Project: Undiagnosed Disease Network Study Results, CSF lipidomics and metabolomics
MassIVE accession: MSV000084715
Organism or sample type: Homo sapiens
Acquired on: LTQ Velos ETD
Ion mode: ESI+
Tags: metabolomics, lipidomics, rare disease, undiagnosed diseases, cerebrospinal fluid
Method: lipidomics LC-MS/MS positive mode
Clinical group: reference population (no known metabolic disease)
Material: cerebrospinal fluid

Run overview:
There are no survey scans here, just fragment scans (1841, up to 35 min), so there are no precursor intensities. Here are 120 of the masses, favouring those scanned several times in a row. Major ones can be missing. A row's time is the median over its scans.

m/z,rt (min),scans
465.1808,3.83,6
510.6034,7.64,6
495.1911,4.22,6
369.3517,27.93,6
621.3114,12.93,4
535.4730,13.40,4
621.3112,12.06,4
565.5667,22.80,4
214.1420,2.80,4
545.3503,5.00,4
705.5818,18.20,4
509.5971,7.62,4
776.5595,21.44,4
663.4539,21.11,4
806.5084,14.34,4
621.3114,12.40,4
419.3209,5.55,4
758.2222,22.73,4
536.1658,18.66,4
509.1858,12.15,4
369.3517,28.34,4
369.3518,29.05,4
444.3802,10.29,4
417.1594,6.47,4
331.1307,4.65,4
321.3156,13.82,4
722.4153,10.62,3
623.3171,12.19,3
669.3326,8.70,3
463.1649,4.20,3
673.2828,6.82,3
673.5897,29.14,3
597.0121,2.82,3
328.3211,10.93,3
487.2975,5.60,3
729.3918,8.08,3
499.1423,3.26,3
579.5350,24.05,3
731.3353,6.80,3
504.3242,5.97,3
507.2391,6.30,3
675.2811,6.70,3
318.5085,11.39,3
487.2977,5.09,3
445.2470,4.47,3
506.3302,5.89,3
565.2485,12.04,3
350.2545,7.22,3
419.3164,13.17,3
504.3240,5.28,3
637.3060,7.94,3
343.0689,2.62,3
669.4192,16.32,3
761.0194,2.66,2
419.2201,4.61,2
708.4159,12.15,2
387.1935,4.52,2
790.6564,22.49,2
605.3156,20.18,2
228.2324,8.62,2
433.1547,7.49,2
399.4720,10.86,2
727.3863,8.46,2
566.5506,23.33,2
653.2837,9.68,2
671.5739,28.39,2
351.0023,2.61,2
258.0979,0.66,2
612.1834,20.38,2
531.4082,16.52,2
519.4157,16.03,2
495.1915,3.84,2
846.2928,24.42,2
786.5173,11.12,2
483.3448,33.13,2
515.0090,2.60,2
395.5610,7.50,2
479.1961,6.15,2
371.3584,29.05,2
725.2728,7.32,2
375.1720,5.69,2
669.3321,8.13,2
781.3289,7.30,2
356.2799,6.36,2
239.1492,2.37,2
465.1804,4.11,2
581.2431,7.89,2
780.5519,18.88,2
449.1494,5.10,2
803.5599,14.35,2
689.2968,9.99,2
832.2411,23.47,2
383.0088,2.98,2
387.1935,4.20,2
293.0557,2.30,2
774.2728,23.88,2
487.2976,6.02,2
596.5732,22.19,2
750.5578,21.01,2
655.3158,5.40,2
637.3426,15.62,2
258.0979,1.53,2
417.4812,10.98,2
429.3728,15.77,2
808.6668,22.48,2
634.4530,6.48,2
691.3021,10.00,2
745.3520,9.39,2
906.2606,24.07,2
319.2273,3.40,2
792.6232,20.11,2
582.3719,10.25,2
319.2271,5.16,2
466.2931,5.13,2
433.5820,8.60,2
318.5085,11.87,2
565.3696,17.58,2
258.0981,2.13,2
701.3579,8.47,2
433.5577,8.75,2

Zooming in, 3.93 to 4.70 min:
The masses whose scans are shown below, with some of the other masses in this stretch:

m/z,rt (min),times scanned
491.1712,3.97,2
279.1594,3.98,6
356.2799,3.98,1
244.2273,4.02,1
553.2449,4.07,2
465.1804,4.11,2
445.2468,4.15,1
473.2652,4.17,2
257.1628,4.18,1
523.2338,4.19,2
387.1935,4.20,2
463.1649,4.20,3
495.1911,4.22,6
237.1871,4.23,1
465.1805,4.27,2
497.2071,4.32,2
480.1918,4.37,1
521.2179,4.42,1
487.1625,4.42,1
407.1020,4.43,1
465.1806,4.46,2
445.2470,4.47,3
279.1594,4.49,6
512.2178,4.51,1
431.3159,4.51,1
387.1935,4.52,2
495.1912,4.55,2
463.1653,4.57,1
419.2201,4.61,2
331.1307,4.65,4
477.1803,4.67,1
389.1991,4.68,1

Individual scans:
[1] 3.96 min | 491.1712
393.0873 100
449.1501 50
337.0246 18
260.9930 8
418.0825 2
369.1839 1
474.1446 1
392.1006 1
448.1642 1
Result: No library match. No confident formula.

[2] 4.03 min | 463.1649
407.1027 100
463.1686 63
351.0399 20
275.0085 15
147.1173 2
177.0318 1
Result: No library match. Ranked ion formulas (unconfirmed): C21H27N4O6S+, score 0.10. Neutral losses: C4H8 to 407.1027.

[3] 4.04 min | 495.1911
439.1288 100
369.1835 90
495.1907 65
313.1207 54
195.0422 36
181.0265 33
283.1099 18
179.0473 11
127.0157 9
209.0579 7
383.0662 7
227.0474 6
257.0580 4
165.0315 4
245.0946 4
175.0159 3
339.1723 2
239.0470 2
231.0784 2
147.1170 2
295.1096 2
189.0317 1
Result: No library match. Ranked ion formulas (unconfirmed): C21H37O9P2+, score 0.15. Neutral losses: C4H8 to 439.1288.

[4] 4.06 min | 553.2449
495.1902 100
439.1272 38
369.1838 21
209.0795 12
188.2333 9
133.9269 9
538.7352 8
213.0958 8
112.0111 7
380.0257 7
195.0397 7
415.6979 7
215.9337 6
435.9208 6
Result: Ion formula probably C29H38NaO9+. This scan alone may not settle the call.

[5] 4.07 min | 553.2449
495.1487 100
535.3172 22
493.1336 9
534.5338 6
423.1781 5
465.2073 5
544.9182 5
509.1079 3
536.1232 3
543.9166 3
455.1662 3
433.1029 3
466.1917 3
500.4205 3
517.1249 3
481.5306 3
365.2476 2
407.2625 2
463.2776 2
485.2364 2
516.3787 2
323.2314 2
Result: Ion formula probably C29H38NaO9+. This scan alone may not settle the call. Much of the strong signal is not assigned to this ion.

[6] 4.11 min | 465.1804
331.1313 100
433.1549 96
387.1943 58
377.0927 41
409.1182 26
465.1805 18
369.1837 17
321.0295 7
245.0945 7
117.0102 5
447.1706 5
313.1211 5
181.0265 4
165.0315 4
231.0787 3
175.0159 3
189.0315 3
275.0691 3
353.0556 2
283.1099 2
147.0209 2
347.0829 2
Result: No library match. Ranked ion formulas (unconfirmed): C21H29N4O6S+, score 0.17. Neutral losses: CH4O to 433.1549, C4H8 to 409.1182.

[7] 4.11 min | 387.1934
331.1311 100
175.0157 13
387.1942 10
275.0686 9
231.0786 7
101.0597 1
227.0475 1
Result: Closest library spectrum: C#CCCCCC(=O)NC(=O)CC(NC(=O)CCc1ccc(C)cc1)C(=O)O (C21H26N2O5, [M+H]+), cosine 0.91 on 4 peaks; too weak to name it. Ranked ion formulas (unconfirmed): C19H32O6P+, score 0.30; C21H27N2O5+, score 0.08. Neutral losses: C4H8 to 331.1311.

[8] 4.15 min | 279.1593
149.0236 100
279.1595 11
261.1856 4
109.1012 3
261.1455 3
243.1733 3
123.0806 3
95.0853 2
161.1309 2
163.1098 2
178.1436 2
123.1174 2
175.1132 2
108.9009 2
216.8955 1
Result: [M+H]+ of C16H22O4; a weak lead is Dibutyl phthalate, CCCCOC(=O)c1ccccc1C(=O)OCCCC or something close to it. Estimated probability 0.51. Class: Benzene and substituted derivatives.
Peaks:
149.0236 C8H5O3+
279.1595 C16H23O4+ precursor

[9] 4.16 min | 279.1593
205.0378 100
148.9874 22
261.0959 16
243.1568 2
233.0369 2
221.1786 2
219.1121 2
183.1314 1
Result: Ion formula C16H23O4+; adduct and structure open. This scan alone may not settle the call. Much of the strong signal is not assigned to this ion.

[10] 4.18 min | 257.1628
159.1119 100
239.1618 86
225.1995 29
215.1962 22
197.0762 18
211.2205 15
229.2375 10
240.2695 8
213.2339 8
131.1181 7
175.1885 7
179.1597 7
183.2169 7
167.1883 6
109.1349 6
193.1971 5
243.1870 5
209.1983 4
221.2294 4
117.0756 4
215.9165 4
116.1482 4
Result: Ion formula probably C14H22N2NaO+. Another ion of the same compound would help confirm this.

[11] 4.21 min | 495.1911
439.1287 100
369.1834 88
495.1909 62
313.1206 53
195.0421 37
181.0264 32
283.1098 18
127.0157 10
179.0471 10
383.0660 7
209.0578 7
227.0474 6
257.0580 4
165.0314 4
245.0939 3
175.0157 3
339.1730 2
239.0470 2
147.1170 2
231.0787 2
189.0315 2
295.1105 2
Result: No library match. Ranked ion formulas (unconfirmed): C21H37O9P2+, score 0.15. Neutral losses: C4H8 to 439.1287.

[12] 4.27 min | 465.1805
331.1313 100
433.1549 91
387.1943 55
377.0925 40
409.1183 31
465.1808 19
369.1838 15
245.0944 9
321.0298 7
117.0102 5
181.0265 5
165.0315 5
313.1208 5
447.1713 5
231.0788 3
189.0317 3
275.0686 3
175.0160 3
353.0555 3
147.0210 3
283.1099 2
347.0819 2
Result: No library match. Ranked ion formulas (unconfirmed): C21H29N4O6S+, score 0.18. Neutral losses: CH4O to 433.1549, C4H8 to 409.1183.

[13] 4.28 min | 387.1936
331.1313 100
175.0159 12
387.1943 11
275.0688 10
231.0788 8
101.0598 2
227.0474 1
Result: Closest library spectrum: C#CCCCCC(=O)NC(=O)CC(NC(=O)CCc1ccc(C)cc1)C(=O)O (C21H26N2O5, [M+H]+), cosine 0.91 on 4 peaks; too weak to name it. Ranked ion formulas (unconfirmed): C19H32O6P+, score 0.30. Neutral losses: C4H8 to 331.1313.

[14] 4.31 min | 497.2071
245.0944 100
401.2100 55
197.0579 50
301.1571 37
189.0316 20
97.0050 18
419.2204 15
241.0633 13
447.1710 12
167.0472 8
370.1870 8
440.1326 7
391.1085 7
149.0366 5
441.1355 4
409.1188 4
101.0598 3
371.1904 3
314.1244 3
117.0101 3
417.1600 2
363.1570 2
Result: Ion formula probably C21H39O9P2+. Estimated probability 0.51.
Peaks:
97.0050 CH6O3P+
149.0366 C5H10O3P+
167.0472 C5H12O4P+
189.0316 C7H10O4P+
197.0579 C6H14O5P+
301.1571 C15H26O4P+
401.2100 C20H34O6P+
447.1710 C20H33O7P2+

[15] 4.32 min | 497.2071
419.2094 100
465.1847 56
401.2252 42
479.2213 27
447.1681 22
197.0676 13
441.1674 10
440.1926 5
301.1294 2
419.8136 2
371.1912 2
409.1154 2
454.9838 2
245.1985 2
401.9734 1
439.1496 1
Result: [M+H]+ of C25H29ClN6O3, probably CCC(=O)Nc1cccc(Oc2nc(Nc3ccc(N4CCN(C)CC4)cc3OC)ncc2Cl)c1. This scan alone may not settle the call. Estimated probability 0.73.
Structure candidates for C25H29ClN6O3 [M+H]+, most likely first:
CCC(=O)Nc1cccc(Oc2nc(Nc3ccc(N4CCN(C)CC4)cc3OC)ncc2Cl)c1 (73%)
other (27%)
Peaks:
419.2094 C24H27N4O3+
441.1674 C23H26ClN4O3+
447.1681 C24H24ClN6O+
465.1847 C24H26ClN6O2+

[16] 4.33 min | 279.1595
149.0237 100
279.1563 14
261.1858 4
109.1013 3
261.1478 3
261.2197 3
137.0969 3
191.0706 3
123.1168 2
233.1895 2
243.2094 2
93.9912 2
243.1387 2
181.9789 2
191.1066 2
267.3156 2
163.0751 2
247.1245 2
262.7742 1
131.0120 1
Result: [M+H]+ of C16H22O4; a weak lead is Dibutyl phthalate, CCCCOC(=O)c1ccccc1C(=O)OCCCC or something close to it. Estimated probability 0.50. Class: Benzene and substituted derivatives.
Peaks:
149.0237 C8H5O3+
279.1563 C16H23O4+ precursor

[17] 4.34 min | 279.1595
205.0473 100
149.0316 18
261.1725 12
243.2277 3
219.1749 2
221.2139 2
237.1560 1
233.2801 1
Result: Ion formula C16H23O4+; adduct and structure open. This scan alone may not settle the call. Much of the strong signal is not assigned to this ion.

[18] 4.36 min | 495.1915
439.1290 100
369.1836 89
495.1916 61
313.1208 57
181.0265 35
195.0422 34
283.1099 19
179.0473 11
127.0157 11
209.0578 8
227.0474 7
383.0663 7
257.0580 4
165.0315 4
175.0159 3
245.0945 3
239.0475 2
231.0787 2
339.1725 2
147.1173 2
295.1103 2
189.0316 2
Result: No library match. Ranked ion formulas (unconfirmed): C21H37O9P2+, score 0.15. Neutral losses: C4H8 to 439.1290.

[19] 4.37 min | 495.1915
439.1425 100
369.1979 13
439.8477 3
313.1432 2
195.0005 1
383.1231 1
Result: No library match. Ranked ion formulas (unconfirmed): C21H37O9P2+, score 0.18.

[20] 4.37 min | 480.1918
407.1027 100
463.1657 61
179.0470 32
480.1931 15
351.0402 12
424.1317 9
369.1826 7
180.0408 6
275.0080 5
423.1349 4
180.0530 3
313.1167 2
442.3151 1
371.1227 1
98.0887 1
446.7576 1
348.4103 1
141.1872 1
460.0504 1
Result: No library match. Ranked ion formulas (unconfirmed): C29H26N3O4+, score 0.49; C24H31N3NaO4S+, score 0.19. Neutral losses: NH3 to 463.1657.

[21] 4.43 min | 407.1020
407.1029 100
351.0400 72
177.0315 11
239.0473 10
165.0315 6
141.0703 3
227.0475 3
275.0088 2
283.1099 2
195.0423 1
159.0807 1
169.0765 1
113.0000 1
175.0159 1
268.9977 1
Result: Ion formula probably C16H25O8P2+. Estimated probability 0.61.
Structure candidates for C16H24O8P2 [M+H]+, most likely first:
COP1(=O)OCC2(CO1)COP(=O)(Oc1ccc(C(C)(C)C)cc1)OC2 (in silico) (14%)
other (86%)
Peaks:
141.0703 C11H9+
165.0315 C5H10O4P+
177.0315 C6H10O4P+
239.0473 C11H12O4P+
351.0400 C12H17O8P2+
407.1029 C16H25O8P2+ precursor

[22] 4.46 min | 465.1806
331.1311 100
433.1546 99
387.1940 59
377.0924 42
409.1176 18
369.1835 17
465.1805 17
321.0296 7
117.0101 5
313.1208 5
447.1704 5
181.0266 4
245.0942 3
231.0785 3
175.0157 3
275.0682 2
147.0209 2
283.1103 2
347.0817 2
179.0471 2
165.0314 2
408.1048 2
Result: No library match. Ranked ion formulas (unconfirmed): C21H29N4O6S+, score 0.16. Neutral losses: CH4O to 433.1546, C4H8 to 409.1176.

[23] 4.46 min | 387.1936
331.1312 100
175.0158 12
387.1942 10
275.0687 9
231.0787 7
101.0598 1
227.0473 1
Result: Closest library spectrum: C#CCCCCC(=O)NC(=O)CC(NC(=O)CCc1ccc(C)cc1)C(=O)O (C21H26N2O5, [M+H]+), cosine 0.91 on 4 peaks; too weak to name it. Ranked ion formulas (unconfirmed): C19H32O6P+, score 0.30. Neutral losses: C4H8 to 331.1312.

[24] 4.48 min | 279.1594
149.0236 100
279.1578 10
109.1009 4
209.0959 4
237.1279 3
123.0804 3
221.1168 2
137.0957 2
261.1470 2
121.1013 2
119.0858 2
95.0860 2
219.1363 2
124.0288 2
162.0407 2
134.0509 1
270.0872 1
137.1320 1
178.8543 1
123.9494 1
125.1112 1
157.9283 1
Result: [M+H]+ of C16H22O4; a weak lead is Dibutyl phthalate, CCCCOC(=O)c1ccccc1C(=O)OCCCC or something close to it. Estimated probability 0.50. Class: Benzene and substituted derivatives.
Peaks:
149.0236 C8H5O3+
279.1578 C16H23O4+ precursor

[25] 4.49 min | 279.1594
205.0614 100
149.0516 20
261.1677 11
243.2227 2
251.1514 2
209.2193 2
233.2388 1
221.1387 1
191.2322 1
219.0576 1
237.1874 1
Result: Ion formula C16H23O4+; adduct and structure open. This scan alone may not settle the call. Much of the strong signal is not assigned to this ion.

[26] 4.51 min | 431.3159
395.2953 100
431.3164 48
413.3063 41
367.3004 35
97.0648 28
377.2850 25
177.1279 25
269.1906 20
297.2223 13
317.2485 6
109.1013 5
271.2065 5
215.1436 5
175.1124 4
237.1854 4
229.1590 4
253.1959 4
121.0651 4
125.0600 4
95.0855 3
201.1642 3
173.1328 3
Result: [M+H]+ of C27H42O4; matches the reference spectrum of CC(CCCC(C)C1CCC2C3C(O)CC4=CC(=O)CCC4(C)C3CCC12C)C(=O)O. (Lipids and lipid-like molecules > Steroids and steroid derivatives).
Peaks:
95.0855 C7H11+
97.0648 C6H9O+
109.1013 C8H13+
125.0600 C7H9O2+
173.1328 C13H17+
175.1124 C12H15O+
177.1279 C12H17O+
201.1642 C15H21+
215.1436 C15H19O+
229.1590 C16H21O+
237.1854 C15H25O2+
253.1959 C19H25+
269.1906 C19H25O+
271.2065 C19H27O+
297.2223 C21H29O+
317.2485 C21H33O2+
367.3004 C26H39O+
377.2850 C27H37O+
395.2953 C27H39O2+
413.3063 C27H41O3+
431.3164 C27H43O4+ precursor

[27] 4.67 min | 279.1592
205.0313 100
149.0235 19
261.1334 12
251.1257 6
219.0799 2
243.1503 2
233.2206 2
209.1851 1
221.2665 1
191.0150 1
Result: Ion formula C16H23O4+; adduct and structure open. This scan alone may not settle the call. Much of the strong signal is not assigned to this ion.

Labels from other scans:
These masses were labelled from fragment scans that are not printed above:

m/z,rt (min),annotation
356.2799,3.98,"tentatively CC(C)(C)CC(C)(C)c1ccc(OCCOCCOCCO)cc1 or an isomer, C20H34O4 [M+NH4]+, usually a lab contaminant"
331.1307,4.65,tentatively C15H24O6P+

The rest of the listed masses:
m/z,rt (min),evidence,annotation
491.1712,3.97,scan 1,unknown
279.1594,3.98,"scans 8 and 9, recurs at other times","tentatively Dibutyl phthalate or an isomer, C16H22O4 [M+H]+, usually a lab contaminant (perhaps background, or a peak's tail)"
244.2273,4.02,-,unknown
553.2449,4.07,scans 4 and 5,tentatively C29H38NaO9+
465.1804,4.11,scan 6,unknown
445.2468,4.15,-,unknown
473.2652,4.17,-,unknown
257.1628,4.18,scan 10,tentatively C14H22N2NaO+
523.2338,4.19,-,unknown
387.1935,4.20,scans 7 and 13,unknown
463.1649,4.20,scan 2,unknown
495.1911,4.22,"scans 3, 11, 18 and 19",unknown
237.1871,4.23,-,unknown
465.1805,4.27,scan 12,unknown
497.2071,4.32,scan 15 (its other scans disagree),"likely CCC(=O)Nc1cccc(Oc2nc(Nc3ccc(N4CCN(C)CC4)cc3OC)ncc2Cl)c1, C25H29ClN6O3 [M+H]+"
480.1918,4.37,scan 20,unknown
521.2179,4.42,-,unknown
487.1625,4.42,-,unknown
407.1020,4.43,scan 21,tentatively C16H25O8P2+
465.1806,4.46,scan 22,unknown
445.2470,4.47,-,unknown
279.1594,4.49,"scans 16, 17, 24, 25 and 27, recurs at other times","tentatively Dibutyl phthalate or an isomer, C16H22O4 [M+H]+, usually a lab contaminant (perhaps background, or a peak's tail)"
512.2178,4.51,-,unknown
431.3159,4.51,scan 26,"putatively CC(CCCC(C)C1CCC2C3C(O)CC4=CC(=O)CCC4(C)C3CCC12C)C(=O)O, C27H42O4 [M+H]+"
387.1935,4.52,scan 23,unknown
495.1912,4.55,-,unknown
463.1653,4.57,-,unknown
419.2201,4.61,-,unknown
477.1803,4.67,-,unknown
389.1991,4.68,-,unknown